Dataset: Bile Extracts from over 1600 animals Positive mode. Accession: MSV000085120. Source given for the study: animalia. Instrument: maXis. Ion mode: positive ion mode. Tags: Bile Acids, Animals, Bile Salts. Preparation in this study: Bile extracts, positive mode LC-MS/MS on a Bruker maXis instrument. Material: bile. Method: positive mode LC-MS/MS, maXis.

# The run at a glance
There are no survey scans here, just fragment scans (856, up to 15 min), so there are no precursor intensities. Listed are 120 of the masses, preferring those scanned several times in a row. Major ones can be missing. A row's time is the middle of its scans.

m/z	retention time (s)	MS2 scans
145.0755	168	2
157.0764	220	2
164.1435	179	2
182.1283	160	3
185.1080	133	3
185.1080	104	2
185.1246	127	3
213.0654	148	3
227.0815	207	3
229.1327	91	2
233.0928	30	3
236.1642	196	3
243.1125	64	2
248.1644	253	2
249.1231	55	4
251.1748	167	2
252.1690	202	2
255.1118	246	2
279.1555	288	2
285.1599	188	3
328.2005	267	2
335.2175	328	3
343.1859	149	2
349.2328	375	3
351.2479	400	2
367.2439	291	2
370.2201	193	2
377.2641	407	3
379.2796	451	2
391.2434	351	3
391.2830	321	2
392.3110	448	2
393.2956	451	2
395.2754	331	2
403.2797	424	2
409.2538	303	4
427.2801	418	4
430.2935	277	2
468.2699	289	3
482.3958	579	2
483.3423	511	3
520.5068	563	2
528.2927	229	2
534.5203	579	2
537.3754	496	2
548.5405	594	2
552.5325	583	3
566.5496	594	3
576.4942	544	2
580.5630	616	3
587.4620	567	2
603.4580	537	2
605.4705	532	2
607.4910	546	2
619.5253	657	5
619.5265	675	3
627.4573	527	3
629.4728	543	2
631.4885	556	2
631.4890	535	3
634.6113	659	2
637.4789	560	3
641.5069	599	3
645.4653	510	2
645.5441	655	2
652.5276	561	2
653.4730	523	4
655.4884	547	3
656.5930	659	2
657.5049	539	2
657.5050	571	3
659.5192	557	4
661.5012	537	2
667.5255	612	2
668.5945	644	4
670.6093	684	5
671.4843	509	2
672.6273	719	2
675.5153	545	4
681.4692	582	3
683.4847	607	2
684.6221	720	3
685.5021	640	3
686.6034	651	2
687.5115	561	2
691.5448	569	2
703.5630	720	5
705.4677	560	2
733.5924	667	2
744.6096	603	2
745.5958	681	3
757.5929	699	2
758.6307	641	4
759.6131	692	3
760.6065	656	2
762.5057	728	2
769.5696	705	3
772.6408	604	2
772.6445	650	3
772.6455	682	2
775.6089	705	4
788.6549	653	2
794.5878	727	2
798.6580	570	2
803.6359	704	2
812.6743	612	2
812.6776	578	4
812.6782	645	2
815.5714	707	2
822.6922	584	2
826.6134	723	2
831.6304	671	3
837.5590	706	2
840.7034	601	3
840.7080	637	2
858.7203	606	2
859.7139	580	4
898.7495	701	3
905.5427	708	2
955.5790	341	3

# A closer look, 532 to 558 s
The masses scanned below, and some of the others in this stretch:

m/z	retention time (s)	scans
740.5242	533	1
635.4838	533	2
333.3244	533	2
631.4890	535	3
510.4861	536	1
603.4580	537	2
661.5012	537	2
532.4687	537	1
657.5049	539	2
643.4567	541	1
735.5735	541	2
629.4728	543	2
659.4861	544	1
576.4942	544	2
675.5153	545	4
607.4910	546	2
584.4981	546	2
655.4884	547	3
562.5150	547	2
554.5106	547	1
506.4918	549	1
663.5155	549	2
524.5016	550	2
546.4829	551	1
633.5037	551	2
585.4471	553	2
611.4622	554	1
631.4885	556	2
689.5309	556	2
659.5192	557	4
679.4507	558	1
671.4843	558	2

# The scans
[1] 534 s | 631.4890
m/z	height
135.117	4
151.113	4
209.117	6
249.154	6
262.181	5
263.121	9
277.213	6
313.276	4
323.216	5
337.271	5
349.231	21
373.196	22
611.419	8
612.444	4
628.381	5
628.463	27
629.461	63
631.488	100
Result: Tentative composition C39H67O6+. A better scan would help confirm this.

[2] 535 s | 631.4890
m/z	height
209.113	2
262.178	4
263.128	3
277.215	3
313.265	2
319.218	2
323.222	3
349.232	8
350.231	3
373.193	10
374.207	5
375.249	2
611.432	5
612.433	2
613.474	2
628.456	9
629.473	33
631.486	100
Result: Ion formula C37H68NaO6+; adduct and structure open. A better scan would help confirm this.

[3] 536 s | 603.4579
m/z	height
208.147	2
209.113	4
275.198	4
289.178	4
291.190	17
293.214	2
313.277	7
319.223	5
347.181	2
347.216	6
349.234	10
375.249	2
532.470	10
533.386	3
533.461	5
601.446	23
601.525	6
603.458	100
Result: Tentative composition C35H64NaO6+. A better scan would help confirm this. Estimated probability 0.78.
Fragment ions:
  603.458: C35H64NaO6+ precursor
  533.461: C34H61O4+ (loss of CH3NaO2)
  533.386: C30H54NaO6+ (loss of C5H10)
  375.249: C21H36NaO4+
  347.216: C19H32NaO4+
  347.181: C18H28NaO5+
  293.214: C18H29O3+
  291.190: C16H28NaO3+
  209.113: C10H18NaO3+

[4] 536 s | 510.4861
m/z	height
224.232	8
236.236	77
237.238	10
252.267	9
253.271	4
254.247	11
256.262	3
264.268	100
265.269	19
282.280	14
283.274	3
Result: Level 3: Cer 32:1;O2 | C32H63NO3 | [M+H]+.
Fragment ions:
  282.280: C18H36NO+
  264.268: C18H34N+
  254.247: C16H32NO+
  252.267: C17H34N+
  236.236: C16H30N+

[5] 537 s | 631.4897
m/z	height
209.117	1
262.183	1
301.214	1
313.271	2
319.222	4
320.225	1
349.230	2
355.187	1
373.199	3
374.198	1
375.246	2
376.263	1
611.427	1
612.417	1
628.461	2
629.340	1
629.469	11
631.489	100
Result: Ion formula C37H68NaO6+; adduct and structure open.

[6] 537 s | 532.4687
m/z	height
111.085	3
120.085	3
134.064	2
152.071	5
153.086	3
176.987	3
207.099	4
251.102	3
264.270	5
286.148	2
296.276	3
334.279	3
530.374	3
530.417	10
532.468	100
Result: Elutes with scan 4, and the two masses fit one molecule, C32H63NO3, as [M+H]+ there and [M+Na]+ here. So this ion is probably C32H63NNaO3+.

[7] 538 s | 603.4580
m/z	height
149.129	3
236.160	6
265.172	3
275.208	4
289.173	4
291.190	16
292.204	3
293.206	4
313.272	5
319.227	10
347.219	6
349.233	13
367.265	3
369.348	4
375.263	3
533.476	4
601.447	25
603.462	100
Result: Tentative composition C35H64NaO6+. Estimated probability 0.78. Likely class: Glycerolipids. A better scan would help confirm this.
Fragment ions:
  603.462: C35H64NaO6+ precursor
  347.219: C19H32NaO4+
  313.272: C19H37O3+
  293.206: C16H30NaO3+
  291.190: C16H28NaO3+

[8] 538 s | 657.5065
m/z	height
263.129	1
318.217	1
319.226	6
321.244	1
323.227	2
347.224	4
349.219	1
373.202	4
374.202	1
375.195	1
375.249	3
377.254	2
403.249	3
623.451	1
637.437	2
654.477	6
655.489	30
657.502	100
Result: Ion formula C39H70NaO6+; adduct and structure open. A better scan would help confirm this.

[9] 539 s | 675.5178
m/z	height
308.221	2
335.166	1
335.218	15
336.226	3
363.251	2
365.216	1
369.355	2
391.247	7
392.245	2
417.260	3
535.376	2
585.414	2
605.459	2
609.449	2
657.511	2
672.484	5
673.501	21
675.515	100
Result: Tentative composition C39H72NaO7+. A better scan would help confirm this. Estimated probability 0.70.
Fragment ions:
  675.515: C39H72NaO7+ precursor
  657.511: C39H70NaO6+ (loss of H2O)
  417.260: C23H38NaO5+
  391.247: C21H36NaO5+
  369.355: C27H45+

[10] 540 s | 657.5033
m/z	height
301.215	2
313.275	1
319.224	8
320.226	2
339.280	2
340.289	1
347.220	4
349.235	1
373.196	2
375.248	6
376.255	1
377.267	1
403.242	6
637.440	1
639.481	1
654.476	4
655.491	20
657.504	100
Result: Tentative composition C39H70NaO6+.

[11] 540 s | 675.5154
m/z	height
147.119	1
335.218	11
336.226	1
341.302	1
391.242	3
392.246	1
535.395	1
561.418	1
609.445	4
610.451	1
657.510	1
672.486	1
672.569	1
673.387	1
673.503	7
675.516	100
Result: Tentative composition C39H72NaO7+. A better scan would help confirm this. Estimated probability 0.70.
Fragment ions:
  675.516: C39H72NaO7+ precursor
  657.510: C39H70NaO6+ (loss of H2O)
  391.242: C21H36NaO5+
  341.302: C21H41O3+

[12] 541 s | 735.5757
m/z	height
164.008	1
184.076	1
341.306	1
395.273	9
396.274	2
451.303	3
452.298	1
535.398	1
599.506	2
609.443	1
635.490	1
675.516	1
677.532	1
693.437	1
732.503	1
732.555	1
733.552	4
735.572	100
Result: C42H80NaO8+; most likely C42H80O8 as [M+Na]+. No structure assigned.

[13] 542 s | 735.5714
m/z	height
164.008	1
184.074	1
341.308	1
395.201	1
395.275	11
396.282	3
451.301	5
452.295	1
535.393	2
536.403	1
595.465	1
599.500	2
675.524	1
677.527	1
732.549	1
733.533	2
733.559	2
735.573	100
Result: C42H80NaO8+; most likely C42H80O8 as [M+Na]+. No structure assigned. Estimated probability 0.87.
Fragment ions:
  735.573: C42H80NaO8+ precursor
  535.393: C30H56NaO6+
  451.301: C24H44NaO6+
  341.308: C21H41O3+

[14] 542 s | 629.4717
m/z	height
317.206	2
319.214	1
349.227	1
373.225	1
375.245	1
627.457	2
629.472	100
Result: Ion formula C37H66NaO6+; adduct and structure open. A better scan would help confirm this.

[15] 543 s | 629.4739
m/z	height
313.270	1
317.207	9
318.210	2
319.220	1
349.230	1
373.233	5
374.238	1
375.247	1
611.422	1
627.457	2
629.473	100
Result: Tentative composition C37H66NaO6+.
Fragment ions:
  629.473: C37H66NaO6+ precursor
  375.247: C21H36NaO4+
  373.233: C21H34NaO4+
  349.230: C19H34NaO4+
  313.270: C19H37O3+

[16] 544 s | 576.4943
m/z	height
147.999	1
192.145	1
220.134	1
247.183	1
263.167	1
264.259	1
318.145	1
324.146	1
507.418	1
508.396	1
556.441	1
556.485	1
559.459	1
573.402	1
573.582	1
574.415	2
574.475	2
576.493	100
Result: Ion formula C34H67NNaO4+; adduct and structure open. Another ion of the same compound would help confirm this.

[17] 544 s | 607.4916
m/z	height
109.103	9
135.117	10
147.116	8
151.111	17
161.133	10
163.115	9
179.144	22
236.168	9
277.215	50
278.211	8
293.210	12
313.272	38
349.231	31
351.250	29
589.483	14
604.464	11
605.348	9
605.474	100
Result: Tentative composition C37H67O6+. Estimated probability 0.80.
Fragment ions:
  589.483: C37H65O5+ (loss of H2O)
  351.250: C21H35O4+
  313.272: C19H37O3+
  293.210: C18H29O3+
  277.215: C18H29O2+
  179.144: C12H19O+
  161.133: C12H17+
  151.111: C10H15O+
  147.116: C11H15+
  135.117: C10H15+

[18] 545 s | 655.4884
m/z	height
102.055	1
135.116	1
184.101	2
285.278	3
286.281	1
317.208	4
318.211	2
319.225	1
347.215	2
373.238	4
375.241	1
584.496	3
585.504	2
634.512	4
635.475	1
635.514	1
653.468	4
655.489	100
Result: Tentative composition C39H68NaO6+. A better scan would help confirm this.

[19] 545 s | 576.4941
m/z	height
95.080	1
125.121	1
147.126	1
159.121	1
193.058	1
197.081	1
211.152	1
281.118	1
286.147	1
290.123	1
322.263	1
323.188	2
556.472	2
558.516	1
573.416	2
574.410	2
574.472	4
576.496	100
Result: Ion formula C34H67NNaO4+; adduct and structure open. Another ion of the same compound would help confirm this.

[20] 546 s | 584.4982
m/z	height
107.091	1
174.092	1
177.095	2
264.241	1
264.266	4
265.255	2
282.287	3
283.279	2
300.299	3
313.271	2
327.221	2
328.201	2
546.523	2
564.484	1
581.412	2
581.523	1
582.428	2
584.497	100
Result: Tentative composition C38H66NO3+. A better scan would help confirm this.

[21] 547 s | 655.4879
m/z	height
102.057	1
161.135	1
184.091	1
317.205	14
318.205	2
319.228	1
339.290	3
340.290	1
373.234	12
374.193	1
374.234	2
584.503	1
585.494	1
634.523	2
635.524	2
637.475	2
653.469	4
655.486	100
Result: Tentative composition C39H68NaO6+.
Fragment ions:
  655.486: C39H68NaO6+ precursor
  637.475: C39H66NaO5+ (loss of H2O)
  339.290: C21H39O3+
  319.228: C20H31O3+
  317.205: C18H30NaO3+

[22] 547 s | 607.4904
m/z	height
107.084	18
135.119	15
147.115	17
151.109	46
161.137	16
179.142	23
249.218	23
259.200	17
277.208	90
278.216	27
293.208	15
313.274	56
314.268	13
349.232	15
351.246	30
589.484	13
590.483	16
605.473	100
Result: Tentative composition C37H67O6+. A better scan would help confirm this.

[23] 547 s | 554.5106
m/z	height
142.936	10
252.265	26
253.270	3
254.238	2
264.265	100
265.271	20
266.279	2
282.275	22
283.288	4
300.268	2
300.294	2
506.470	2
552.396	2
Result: C34H68NO4+; most likely C34H67NO4 as [M+H]+. No structure assigned. Estimated probability 0.97.
Fragment ions:
  282.275: C18H36NO+
  264.265: C18H34N+

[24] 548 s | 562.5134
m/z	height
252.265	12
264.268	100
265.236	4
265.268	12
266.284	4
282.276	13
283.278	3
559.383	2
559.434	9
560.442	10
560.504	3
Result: Tentative composition C36H68NO3+. A better scan would help confirm this. Estimated probability 0.67.
Fragment ions:
  282.276: C18H36NO+
  264.268: C18H34N+

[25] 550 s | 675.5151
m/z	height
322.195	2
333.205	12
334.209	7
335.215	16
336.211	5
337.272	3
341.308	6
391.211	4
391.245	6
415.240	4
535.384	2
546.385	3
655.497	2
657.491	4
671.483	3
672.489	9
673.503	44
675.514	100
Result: Tentative composition C39H72NaO7+. A better scan would help confirm this. Estimated probability 0.67.
Fragment ions:
  675.514: C39H72NaO7+ precursor
  391.245: C21H36NaO5+
  391.211: C20H32NaO6+
  341.308: C21H41O3+
  335.215: C18H32NaO4+

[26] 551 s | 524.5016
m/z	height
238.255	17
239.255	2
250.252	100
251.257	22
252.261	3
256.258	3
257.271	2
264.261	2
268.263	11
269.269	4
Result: Likely the lipid Cer 33:1;O2 (C33H65NO3, [M+H]+). A better scan would help confirm this. Estimated probability 0.84.
Fragment ions:
  268.263: C17H34NO+
  250.252: C17H32N+
  238.255: C16H32N+

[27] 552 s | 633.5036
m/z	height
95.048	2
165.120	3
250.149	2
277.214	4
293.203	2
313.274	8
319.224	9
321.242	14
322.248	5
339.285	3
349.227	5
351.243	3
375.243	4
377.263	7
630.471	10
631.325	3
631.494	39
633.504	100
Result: Tentative composition C37H68NaO6+.

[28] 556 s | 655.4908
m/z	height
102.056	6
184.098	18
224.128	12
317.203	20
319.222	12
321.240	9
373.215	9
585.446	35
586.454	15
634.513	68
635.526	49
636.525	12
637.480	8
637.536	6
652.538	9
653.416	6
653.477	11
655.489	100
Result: Tentative composition C39H68NaO6+. A better scan would help confirm this. Some main peaks are unassigned, so the spectrum may be mixed.

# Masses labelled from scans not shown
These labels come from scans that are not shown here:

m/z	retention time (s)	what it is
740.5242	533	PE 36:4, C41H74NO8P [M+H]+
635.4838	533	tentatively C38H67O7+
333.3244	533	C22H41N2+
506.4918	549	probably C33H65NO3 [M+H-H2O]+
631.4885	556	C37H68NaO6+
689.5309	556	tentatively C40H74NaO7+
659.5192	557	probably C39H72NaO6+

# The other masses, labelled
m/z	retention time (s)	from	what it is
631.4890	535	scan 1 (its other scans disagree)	tentatively C39H67O6+
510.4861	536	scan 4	Cer 32:1;O2, C32H63NO3 [M+H]+
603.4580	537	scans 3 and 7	tentatively C35H64NaO6+
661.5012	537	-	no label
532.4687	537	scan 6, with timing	probably [M+Na]+ of the molecule that gives 510.4861 (Cer 32:1;O2)
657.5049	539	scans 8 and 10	probably C39H70NaO6+
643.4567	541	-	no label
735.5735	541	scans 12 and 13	probably C42H80O8 [M+Na]+
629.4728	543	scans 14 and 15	probably C37H66NaO6+
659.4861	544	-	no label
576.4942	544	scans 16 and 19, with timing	probably [M+Na]+ of the molecule that gives 554.5106 (C34H67NO4)
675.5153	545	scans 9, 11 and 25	tentatively C39H72NaO7+
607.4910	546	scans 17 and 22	tentatively C37H67O6+
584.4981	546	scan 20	tentatively C38H66NO3+
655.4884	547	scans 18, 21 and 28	tentatively C39H68NaO6+
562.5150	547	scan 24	tentatively C36H68NO3+
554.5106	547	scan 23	probably C34H67NO4 [M+H]+
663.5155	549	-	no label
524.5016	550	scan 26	likely Cer 33:1;O2, C33H65NO3 [M+H]+
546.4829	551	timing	probably [M+Na]+ of the molecule that gives 524.5016 (likely Cer 33:1;O2)
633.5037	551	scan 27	perhaps an isotope peak of C37H68NaO6+
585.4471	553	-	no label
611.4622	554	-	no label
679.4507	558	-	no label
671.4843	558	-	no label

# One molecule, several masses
- At 536 s, 2 masses probably come from one molecule, Cer 32:1;O2 (C32H63NO3): 510.4861 [M+H]+ and 532.4687 [M+Na]+.
- At 547 s, 2 masses probably come from one molecule, C34H67NO4: 554.5106 [M+H]+ and 576.4942 [M+Na]+.
- At 550 s, 2 masses probably come from one molecule, likely Cer 33:1;O2 (C33H65NO3): 524.5016 [M+H]+ and 546.4829 [M+Na]+.